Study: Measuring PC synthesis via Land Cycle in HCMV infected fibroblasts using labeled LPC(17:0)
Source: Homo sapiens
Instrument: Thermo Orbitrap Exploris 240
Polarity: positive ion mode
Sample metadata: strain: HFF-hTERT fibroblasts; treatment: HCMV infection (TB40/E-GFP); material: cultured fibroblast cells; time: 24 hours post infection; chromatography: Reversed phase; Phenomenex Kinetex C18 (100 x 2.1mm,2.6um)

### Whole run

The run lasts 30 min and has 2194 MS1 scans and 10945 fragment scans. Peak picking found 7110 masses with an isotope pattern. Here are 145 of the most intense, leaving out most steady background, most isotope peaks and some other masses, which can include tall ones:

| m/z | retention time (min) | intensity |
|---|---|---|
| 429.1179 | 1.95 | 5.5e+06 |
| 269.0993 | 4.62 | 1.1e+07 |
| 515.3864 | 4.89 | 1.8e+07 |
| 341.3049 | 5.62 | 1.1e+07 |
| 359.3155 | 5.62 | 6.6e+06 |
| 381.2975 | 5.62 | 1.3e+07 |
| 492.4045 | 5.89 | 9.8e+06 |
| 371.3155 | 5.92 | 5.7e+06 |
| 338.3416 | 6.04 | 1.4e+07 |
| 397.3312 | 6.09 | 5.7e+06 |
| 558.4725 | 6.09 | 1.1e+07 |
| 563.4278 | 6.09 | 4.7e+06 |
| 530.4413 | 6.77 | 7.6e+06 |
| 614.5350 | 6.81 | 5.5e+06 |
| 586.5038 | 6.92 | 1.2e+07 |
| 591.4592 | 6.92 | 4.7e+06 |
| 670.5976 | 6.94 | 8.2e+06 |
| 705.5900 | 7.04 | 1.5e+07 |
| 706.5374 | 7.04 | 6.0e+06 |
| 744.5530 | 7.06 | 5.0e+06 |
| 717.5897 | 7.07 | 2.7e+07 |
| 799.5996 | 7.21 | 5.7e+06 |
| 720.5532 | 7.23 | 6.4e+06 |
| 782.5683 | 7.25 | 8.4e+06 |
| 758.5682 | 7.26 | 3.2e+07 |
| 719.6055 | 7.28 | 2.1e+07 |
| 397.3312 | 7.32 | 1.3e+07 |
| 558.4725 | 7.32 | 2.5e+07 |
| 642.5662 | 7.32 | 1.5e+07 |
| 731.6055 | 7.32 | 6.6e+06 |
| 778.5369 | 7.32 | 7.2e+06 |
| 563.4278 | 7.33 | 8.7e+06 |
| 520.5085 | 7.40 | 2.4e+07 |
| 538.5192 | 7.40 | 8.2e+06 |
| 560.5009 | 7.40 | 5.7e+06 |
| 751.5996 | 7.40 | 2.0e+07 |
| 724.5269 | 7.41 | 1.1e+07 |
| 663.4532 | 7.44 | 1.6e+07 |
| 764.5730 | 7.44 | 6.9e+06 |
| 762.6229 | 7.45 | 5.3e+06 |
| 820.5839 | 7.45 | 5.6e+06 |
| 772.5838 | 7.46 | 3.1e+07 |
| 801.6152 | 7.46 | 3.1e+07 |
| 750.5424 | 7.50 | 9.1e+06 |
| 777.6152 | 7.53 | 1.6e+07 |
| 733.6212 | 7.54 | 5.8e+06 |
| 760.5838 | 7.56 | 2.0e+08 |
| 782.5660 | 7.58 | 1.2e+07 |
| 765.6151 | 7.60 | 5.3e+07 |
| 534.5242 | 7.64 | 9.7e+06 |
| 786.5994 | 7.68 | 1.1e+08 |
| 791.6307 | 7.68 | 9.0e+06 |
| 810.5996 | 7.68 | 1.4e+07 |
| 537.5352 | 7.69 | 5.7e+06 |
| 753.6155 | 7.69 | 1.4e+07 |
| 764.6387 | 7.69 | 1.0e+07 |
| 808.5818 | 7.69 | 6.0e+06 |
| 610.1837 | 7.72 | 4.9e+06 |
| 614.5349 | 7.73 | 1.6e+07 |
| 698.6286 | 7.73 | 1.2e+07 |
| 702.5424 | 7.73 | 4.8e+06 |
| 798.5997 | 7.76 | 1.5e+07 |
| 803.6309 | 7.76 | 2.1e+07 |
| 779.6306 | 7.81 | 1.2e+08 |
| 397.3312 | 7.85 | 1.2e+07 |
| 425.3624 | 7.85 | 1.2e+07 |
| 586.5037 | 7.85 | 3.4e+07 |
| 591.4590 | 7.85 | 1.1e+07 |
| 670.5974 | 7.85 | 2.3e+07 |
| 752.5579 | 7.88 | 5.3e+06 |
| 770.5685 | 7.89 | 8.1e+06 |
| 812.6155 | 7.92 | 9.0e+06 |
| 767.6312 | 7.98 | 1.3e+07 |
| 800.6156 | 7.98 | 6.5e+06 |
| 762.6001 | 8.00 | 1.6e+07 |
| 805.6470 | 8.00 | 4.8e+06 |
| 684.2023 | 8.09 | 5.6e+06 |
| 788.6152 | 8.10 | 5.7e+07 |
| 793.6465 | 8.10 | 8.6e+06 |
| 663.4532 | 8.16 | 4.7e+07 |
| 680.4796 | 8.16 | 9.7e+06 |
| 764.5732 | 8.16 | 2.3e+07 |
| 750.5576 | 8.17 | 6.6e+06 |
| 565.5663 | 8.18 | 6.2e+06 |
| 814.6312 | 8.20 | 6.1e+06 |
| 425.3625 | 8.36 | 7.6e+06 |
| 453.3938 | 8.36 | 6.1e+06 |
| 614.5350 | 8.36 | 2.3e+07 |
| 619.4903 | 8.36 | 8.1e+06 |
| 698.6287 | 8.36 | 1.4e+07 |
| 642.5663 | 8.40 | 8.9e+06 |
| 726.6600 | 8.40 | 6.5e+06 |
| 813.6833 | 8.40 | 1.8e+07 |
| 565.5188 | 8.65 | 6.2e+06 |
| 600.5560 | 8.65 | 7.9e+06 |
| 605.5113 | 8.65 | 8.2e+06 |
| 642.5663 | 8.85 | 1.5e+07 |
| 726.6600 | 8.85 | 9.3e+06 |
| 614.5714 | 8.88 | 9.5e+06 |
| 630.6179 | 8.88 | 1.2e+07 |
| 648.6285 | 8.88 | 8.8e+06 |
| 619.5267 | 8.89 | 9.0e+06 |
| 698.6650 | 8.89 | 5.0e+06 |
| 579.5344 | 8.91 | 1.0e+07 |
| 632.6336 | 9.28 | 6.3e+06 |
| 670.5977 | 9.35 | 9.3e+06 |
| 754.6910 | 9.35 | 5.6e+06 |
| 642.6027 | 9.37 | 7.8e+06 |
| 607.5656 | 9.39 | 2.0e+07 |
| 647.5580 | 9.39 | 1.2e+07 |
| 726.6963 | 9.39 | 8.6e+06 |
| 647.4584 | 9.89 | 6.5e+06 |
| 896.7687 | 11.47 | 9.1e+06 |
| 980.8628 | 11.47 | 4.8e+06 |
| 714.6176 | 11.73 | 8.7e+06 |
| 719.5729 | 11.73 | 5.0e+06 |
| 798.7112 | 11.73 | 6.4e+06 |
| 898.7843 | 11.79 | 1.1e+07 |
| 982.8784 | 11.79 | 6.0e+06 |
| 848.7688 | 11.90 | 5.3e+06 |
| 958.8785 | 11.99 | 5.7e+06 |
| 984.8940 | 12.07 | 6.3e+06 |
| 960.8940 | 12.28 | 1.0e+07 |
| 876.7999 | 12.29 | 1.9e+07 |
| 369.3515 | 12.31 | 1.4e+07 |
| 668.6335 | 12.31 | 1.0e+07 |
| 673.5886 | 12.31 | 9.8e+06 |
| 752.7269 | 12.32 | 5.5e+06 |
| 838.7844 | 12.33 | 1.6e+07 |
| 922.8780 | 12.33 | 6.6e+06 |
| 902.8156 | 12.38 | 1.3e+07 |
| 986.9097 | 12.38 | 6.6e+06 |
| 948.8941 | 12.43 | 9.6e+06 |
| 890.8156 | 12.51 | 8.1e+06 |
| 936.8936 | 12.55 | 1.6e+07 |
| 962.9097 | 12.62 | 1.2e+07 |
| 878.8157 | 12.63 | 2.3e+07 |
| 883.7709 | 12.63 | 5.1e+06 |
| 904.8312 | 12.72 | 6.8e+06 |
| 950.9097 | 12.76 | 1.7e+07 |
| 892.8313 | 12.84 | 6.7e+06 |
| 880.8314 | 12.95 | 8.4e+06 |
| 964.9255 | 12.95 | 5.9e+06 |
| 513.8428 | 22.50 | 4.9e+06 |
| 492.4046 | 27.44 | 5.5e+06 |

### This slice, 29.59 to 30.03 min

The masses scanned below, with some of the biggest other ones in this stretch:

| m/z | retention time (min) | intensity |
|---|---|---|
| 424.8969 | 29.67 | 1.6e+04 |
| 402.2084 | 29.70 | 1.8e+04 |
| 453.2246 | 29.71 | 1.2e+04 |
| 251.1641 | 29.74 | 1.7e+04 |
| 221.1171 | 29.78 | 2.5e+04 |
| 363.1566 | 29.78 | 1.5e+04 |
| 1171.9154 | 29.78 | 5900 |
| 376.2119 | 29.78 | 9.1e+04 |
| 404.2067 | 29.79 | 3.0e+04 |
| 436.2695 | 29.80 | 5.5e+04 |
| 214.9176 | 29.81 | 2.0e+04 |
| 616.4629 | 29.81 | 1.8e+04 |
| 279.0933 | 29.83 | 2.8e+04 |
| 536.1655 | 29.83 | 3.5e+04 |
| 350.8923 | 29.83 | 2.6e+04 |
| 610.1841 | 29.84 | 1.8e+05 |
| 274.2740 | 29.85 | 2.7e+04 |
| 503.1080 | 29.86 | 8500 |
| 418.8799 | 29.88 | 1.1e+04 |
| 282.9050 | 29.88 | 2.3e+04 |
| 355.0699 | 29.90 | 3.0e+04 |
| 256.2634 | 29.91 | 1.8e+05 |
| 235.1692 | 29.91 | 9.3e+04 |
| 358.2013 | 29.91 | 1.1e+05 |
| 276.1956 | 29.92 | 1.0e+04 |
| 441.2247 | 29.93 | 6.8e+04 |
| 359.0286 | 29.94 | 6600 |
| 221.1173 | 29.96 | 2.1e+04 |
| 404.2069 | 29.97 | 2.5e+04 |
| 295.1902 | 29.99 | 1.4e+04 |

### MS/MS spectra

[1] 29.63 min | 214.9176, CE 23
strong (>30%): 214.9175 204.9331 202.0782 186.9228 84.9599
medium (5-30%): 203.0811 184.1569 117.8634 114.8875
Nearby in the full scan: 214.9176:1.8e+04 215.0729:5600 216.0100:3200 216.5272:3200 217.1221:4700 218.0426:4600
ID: Reads as inorganic or metal-containing ion. A better scan would help confirm this.

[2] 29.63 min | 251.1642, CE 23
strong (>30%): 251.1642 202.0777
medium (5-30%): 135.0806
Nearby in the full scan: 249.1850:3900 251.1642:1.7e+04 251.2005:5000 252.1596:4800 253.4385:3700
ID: Ion formula probably C15H23O3+.

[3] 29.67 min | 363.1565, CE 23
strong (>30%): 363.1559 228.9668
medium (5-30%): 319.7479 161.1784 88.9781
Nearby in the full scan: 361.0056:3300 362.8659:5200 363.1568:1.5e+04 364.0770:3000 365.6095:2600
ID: Ion formula probably C21H24NaO4+. This ion alone may not settle the call. Some main peaks are unassigned, so the spectrum may be mixed.

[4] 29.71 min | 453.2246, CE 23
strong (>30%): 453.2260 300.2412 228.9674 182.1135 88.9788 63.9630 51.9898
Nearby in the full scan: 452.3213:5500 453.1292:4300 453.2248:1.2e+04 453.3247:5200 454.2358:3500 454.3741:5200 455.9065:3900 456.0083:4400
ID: Ion formula probably C25H34NaO6+. A better scan would help confirm this. Some main peaks are unassigned, so the spectrum may be mixed.

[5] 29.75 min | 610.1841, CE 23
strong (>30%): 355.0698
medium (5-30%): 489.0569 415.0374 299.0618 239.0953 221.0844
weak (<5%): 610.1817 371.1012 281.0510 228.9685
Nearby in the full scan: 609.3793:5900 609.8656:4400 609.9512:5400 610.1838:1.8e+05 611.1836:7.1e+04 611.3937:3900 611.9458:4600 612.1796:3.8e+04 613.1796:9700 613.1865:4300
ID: Reads as siloxane background ion.

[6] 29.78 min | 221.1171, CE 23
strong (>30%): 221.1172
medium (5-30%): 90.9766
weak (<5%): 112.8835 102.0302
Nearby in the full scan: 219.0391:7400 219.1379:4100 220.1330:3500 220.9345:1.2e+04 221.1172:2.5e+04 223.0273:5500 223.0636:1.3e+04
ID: Ion formula probably C13H17O3+. May be an in-source fragment.

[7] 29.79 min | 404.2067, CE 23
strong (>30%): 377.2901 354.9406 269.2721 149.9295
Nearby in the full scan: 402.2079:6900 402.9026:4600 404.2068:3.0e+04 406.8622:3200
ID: Ion formula probably C22H30NO6+. A better scan would help confirm this. Some main peaks are unassigned, so the spectrum may be mixed.

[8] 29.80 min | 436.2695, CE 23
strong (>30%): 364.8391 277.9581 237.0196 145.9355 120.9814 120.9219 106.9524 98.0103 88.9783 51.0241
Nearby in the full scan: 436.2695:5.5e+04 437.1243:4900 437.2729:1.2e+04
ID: Ion formula probably C24H38NO6+. A better scan would help confirm this. Some main peaks are unassigned, so the spectrum may be mixed.

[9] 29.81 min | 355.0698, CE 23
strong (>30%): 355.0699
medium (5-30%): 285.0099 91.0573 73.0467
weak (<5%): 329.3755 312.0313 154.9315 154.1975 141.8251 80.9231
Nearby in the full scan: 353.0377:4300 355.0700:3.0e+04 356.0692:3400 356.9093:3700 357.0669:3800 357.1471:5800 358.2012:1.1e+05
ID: Reads as siloxane background ion.

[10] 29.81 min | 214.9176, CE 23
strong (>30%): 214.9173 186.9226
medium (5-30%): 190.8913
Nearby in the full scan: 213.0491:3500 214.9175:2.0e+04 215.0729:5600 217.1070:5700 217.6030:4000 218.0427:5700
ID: Ion formula probably C5HClNaO4S+. A better scan would help confirm this.
Assigned peaks:
- 186.9226 = C4HClNaO3S+ (CO lost)
- 214.9173 = C5HClNaO4S+ precursor

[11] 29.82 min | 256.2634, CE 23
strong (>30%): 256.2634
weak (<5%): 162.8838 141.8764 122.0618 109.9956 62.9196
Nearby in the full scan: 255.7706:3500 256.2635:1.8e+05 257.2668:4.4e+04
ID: Ion formula C16H34NO+; adduct and structure open. A better scan would help confirm this.

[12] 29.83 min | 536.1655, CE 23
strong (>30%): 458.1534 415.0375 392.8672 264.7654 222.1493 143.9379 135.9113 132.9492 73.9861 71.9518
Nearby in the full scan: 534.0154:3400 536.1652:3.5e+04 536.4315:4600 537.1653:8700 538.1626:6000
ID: Reads as siloxane background ion. A better scan would help confirm this.

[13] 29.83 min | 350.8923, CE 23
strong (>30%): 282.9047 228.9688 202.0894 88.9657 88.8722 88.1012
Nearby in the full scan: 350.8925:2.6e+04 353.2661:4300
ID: Reads as inorganic or metal-containing ion.

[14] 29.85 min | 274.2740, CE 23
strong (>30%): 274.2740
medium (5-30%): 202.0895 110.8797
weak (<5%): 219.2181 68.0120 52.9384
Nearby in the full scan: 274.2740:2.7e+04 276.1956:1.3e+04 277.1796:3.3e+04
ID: Ion formula probably C16H36NO2+.

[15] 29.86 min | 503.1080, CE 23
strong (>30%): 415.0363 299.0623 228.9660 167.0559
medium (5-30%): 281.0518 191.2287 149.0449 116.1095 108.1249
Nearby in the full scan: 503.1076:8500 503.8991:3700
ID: No confident match or formula.

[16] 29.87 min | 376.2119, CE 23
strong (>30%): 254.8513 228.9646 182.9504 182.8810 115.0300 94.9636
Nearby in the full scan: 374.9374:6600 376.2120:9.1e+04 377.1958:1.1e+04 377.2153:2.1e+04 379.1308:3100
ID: Ion formula probably C21H30NO5+. This ion alone may not settle the call. Some main peaks are unassigned, so the spectrum may be mixed.

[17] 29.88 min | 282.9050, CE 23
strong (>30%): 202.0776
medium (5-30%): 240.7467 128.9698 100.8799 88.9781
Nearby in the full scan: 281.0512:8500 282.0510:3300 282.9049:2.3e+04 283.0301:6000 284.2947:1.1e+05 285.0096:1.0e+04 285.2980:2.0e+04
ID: Reads as inorganic or metal-containing ion.

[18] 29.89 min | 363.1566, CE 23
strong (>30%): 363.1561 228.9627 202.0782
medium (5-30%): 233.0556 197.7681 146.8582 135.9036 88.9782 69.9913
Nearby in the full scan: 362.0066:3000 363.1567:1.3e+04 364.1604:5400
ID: Ion formula probably C21H24NaO4+. This ion alone may not settle the call. Some main peaks are unassigned, so the spectrum may be mixed.

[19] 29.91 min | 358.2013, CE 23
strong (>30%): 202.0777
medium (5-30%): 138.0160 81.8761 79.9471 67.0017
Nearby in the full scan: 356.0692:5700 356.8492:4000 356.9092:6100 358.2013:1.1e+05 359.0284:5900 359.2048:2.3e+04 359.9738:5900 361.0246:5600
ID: Ion formula C21H28NO4+; adduct and structure open. A better scan would help confirm this. Some main peaks are unassigned, so the spectrum may be mixed.

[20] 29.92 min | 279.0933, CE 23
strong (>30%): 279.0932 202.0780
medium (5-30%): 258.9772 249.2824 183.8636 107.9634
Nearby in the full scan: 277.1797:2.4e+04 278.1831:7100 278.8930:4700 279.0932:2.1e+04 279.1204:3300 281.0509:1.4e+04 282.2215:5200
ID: Ion formula probably C18H16OP+. A better scan would help confirm this.

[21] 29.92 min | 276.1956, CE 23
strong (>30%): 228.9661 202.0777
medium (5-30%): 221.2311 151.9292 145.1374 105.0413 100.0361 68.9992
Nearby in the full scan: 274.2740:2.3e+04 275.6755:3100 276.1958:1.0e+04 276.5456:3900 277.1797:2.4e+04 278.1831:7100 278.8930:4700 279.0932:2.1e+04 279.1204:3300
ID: Ion formula probably C17H26NO2+. Some main peaks are unassigned, so the spectrum may be mixed.

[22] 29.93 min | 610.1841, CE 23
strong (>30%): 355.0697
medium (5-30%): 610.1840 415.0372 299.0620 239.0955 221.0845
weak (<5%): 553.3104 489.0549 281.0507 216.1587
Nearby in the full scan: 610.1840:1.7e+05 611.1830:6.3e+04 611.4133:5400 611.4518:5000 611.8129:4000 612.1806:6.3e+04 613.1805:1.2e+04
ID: Reads as siloxane background ion.

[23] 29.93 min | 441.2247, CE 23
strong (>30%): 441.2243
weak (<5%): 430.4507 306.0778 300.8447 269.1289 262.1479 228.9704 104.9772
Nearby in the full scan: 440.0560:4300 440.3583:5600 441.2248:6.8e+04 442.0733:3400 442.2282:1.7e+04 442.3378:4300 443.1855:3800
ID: Ion formula probably C24H34NaO6+. This ion alone may not settle the call.

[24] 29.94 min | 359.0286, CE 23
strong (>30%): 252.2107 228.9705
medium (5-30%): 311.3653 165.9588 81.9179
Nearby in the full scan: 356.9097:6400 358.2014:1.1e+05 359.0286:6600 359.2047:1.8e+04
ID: Reads as inorganic or metal-containing ion. The spectrum may be mixed.

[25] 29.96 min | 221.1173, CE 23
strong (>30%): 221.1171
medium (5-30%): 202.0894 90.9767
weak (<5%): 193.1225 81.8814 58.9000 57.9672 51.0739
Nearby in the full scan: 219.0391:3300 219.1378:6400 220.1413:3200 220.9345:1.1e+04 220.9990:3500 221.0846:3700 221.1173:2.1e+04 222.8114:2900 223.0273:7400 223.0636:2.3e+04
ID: Ion formula probably C13H17O3+. May be an in-source fragment.

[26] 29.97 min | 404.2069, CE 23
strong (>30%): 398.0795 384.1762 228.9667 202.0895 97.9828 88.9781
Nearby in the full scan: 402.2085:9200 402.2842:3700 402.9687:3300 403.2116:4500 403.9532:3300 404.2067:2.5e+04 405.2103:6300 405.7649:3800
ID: Ion formula probably C22H30NO6+. A better scan would help confirm this. Some main peaks are unassigned, so the spectrum may be mixed.

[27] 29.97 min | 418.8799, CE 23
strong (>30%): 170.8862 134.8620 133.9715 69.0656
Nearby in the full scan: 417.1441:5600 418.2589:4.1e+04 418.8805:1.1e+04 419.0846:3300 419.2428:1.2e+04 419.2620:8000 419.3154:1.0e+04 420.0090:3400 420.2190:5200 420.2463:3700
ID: Reads as inorganic or metal-containing ion. The spectrum may be mixed.

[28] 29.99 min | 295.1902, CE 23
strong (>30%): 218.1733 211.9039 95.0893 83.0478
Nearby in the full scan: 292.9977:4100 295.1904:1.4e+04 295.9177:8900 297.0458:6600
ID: Ion formula probably C17H27O4+. Some main peaks are unassigned, so the spectrum may be mixed.

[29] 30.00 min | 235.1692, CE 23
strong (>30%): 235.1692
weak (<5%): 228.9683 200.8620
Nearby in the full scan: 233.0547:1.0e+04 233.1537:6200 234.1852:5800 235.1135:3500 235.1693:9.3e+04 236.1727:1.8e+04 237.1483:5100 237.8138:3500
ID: Ion formula probably C15H23O2+. A better scan would help confirm this.

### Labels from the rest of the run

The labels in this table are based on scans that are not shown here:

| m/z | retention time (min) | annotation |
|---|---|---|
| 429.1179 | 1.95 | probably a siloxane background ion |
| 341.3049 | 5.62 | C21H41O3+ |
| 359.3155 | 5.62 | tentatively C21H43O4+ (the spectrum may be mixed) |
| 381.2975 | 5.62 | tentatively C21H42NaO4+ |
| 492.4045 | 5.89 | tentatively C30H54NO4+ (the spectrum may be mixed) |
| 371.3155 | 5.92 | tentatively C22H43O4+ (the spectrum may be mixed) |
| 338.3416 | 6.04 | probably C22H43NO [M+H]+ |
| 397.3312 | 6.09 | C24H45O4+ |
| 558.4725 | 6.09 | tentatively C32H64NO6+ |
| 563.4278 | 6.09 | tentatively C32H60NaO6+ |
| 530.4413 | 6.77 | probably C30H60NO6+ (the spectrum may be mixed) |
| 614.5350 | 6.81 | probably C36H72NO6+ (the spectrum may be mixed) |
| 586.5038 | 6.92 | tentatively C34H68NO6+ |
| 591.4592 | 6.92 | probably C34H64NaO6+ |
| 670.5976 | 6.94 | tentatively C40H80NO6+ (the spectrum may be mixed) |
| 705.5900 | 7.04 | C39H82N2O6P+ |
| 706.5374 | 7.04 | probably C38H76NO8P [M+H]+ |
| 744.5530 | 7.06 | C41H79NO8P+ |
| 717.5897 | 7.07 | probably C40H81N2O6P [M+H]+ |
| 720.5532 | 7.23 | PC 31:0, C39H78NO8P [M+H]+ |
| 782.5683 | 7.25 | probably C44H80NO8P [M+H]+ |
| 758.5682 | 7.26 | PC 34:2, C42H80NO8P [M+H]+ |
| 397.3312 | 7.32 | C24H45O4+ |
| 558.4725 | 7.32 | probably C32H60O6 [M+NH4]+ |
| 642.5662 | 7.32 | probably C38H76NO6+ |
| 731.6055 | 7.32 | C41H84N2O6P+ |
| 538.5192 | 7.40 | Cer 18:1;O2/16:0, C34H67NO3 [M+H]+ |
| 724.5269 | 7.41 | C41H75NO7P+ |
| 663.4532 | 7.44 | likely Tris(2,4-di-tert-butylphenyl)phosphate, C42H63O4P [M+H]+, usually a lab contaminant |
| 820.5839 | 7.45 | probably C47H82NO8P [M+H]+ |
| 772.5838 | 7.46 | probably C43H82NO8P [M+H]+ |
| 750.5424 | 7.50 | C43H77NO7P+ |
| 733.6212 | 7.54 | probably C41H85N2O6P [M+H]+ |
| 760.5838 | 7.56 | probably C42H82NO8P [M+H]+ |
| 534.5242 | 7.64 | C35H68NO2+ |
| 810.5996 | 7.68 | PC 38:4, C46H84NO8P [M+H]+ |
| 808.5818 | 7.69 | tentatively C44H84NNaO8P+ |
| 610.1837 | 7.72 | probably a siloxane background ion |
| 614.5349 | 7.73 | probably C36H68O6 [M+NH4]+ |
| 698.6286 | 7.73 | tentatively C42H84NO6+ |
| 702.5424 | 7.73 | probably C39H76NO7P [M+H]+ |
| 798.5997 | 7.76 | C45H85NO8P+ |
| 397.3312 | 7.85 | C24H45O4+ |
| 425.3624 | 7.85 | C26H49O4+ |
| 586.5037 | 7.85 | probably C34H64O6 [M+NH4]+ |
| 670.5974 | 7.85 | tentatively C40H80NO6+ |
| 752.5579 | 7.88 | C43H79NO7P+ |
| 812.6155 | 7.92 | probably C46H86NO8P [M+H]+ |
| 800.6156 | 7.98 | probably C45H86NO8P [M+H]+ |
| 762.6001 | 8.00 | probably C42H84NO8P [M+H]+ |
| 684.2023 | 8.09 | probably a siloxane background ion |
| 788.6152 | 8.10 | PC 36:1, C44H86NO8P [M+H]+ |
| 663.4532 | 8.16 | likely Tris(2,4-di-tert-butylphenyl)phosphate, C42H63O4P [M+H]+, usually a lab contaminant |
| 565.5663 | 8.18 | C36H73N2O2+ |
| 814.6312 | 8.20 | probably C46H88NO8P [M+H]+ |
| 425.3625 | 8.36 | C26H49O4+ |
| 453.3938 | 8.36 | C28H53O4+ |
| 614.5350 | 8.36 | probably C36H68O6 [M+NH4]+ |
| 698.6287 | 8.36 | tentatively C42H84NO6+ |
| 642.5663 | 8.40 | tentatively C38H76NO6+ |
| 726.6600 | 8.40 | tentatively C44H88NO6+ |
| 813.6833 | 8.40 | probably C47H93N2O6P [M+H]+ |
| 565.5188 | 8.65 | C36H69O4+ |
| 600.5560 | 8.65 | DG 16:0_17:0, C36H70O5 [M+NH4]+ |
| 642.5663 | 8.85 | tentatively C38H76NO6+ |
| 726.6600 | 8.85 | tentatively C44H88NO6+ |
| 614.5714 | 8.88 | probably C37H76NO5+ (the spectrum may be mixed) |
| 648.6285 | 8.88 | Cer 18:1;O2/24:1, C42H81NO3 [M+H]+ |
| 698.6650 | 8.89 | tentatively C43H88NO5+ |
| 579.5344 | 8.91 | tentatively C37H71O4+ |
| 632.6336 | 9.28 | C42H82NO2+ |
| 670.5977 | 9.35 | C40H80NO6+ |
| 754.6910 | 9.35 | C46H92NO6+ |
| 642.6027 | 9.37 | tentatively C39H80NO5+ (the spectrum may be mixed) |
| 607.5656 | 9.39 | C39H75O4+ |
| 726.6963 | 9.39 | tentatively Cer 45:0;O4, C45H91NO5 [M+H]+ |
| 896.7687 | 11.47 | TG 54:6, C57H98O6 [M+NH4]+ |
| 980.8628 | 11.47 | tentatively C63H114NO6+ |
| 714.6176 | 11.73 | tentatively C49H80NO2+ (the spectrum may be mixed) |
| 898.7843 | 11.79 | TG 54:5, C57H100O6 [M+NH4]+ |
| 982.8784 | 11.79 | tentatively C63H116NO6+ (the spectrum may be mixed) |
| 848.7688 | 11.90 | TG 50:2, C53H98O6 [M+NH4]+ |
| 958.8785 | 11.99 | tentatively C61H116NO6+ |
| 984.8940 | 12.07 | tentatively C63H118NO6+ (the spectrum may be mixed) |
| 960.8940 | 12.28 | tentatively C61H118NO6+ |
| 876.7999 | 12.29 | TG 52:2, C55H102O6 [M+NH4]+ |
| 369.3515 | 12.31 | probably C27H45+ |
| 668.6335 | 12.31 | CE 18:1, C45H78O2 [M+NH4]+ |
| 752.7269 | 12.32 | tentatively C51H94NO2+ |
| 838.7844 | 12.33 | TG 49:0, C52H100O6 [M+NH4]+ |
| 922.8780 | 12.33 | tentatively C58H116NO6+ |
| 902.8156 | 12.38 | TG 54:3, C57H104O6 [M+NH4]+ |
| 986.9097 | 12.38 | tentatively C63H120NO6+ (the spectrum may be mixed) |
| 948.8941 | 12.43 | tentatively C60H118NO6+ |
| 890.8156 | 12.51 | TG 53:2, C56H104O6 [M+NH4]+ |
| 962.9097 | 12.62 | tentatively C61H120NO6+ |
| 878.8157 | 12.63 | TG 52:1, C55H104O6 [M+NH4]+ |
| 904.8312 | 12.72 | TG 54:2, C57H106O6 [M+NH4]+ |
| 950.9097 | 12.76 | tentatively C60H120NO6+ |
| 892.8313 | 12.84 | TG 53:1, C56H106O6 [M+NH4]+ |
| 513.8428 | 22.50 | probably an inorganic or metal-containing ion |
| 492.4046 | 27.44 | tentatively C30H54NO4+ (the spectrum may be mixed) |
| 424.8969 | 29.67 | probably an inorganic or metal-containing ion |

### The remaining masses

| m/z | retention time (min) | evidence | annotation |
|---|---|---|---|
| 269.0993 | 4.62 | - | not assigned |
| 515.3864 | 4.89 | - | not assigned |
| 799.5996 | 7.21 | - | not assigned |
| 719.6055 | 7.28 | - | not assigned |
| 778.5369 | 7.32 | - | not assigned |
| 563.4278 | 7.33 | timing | probably [M+Na]+ of the molecule that gives 558.4725 (C32H60O6) |
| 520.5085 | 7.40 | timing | probably [M+H-H2O]+ of the molecule that gives 538.5192 (Cer 18:1;O2/16:0) |
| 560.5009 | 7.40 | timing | probably [M+Na]+ of the molecule that gives 538.5192 (Cer 18:1;O2/16:0) |
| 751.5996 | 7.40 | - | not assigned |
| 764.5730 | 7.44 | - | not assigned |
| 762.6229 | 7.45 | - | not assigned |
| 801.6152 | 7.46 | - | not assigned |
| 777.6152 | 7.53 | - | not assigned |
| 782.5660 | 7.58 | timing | probably [M+Na]+ of the molecule that gives 760.5838 (C42H82NO8P) |
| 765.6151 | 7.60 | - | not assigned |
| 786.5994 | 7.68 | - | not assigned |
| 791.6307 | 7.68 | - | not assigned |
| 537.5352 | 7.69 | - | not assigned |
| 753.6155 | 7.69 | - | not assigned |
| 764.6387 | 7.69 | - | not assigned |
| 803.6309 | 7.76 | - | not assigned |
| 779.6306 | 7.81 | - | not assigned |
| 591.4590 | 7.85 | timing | probably [M+Na]+ of the molecule that gives 586.5037 (C34H64O6) |
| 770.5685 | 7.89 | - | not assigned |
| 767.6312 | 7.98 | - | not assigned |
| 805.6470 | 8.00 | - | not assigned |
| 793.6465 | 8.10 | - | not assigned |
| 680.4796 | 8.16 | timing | probably [M+NH4]+ of the molecule that gives 663.4532 (likely Tris(2,4-di-tert-butylphenyl)phosphate), usually a lab contaminant |
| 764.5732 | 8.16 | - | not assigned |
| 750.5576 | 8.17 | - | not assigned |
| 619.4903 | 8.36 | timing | probably [M+Na]+ of the molecule that gives 614.5350 (C36H68O6) |
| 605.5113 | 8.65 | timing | probably [M+Na]+ of the molecule that gives 600.5560 (DG 16:0_17:0) |
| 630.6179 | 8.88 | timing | probably [M+H-H2O]+ of the molecule that gives 648.6285 (Cer 18:1;O2/24:1) |
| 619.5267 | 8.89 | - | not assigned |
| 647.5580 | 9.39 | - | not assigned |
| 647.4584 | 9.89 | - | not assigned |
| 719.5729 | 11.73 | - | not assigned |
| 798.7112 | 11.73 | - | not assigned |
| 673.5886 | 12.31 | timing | probably [M+Na]+ of the molecule that gives 668.6335 (CE 18:1) |
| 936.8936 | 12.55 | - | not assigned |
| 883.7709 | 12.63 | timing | probably [M+Na]+ of the molecule that gives 878.8157 (TG 52:1) |
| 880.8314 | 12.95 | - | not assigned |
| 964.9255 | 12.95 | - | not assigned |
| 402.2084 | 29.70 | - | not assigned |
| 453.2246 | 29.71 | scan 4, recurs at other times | tentatively C25H34NaO6+ (the spectrum may be mixed) (perhaps background, or a peak's tail) |
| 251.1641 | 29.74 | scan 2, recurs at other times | tentatively C15H23O3+ (perhaps background, or a peak's tail) |
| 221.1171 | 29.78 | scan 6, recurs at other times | tentatively C13H17O3+ (perhaps background, or a peak's tail) |
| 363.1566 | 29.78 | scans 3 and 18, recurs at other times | tentatively C21H24NaO4+ (the spectrum may be mixed) (perhaps background, or a peak's tail) |
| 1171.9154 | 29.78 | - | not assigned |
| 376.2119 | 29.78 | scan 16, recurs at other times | tentatively C21H30NO5+ (the spectrum may be mixed) (perhaps background, or a peak's tail) |
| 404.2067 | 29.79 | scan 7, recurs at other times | tentatively C22H30NO6+ (the spectrum may be mixed) (perhaps background, or a peak's tail) |
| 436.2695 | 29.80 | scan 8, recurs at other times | tentatively C24H38NO6+ (the spectrum may be mixed) (perhaps background, or a peak's tail) |
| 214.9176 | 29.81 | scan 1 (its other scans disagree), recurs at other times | probably an inorganic or metal-containing ion (perhaps background, or a peak's tail) |
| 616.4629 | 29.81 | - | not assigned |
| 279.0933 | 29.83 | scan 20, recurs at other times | tentatively C18H16OP+ (perhaps background, or a peak's tail) |
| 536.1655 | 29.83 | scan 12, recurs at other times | probably a siloxane background ion (perhaps background, or a peak's tail) |
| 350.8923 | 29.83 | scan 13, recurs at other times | probably an inorganic or metal-containing ion (perhaps background, or a peak's tail) |
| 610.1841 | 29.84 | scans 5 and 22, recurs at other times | probably a siloxane background ion (perhaps background, or a peak's tail) |
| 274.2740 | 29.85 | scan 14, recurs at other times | tentatively C16H36NO2+ (perhaps background, or a peak's tail) |
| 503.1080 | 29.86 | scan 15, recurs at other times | not assigned (perhaps background, or a peak's tail) |
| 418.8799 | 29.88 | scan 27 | probably an inorganic or metal-containing ion |
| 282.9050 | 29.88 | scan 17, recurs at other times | probably an inorganic or metal-containing ion (perhaps background, or a peak's tail) |
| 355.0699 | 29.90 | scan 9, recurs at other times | probably a siloxane background ion (perhaps background, or a peak's tail) |
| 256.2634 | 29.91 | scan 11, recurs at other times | probably C16H34NO+ (perhaps background, or a peak's tail) |
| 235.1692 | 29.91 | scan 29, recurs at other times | tentatively C15H23O2+ (perhaps background, or a peak's tail) |
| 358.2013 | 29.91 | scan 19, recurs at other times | probably C21H28NO4+ (the spectrum may be mixed) (perhaps background, or a peak's tail) |
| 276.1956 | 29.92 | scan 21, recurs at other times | tentatively C17H26NO2+ (the spectrum may be mixed) (perhaps background, or a peak's tail) |
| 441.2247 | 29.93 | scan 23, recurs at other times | tentatively C24H34NaO6+ (perhaps background, or a peak's tail) |
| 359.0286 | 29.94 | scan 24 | probably an inorganic or metal-containing ion |
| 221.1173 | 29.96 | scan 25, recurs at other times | tentatively C13H17O3+ (perhaps background, or a peak's tail) |
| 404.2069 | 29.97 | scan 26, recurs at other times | tentatively C22H30NO6+ (the spectrum may be mixed) (perhaps background, or a peak's tail) |
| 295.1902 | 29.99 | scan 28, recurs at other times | tentatively C17H27O4+ (the spectrum may be mixed) (perhaps background, or a peak's tail) |

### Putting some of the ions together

- At 7.32 min, 2 masses probably come from one molecule, C32H60O6: 558.4725 [M+NH4]+ and 563.4278 [M+Na]+.
- At 7.40 min, 3 masses probably come from one molecule, Cer 18:1;O2/16:0 (C34H67NO3): 538.5192 [M+H]+, 560.5009 [M+Na]+ and 520.5085 [M+H-H2O]+.
- At 7.56 min, 2 masses probably come from one molecule, C42H82NO8P: 760.5838 [M+H]+ and 782.5660 [M+Na]+.
- At 7.85 min, 2 masses probably come from one molecule, C34H64O6: 586.5037 [M+NH4]+ and 591.4590 [M+Na]+.
- At 8.16 min, 2 masses probably come from one molecule, likely Tris(2,4-di-tert-butylphenyl)phosphate (C42H63O4P), usually a lab contaminant: 663.4532 [M+H]+ and 680.4796 [M+NH4]+.
- At 8.36 min, 2 masses probably come from one molecule, C36H68O6: 614.5350 [M+NH4]+ and 619.4903 [M+Na]+.
- At 8.65 min, 2 masses probably come from one molecule, DG 16:0_17:0 (C36H70O5): 600.5560 [M+NH4]+ and 605.5113 [M+Na]+.
- At 8.88 min, 2 masses probably come from one molecule, Cer 18:1;O2/24:1 (C42H81NO3): 648.6285 [M+H]+ and 630.6179 [M+H-H2O]+.
- At 12.31 min, 2 masses probably come from one molecule, CE 18:1 (C45H78O2): 668.6335 [M+NH4]+ and 673.5886 [M+Na]+.
- At 12.63 min, 2 masses probably come from one molecule, TG 52:1 (C55H104O6): 878.8157 [M+NH4]+ and 883.7709 [M+Na]+.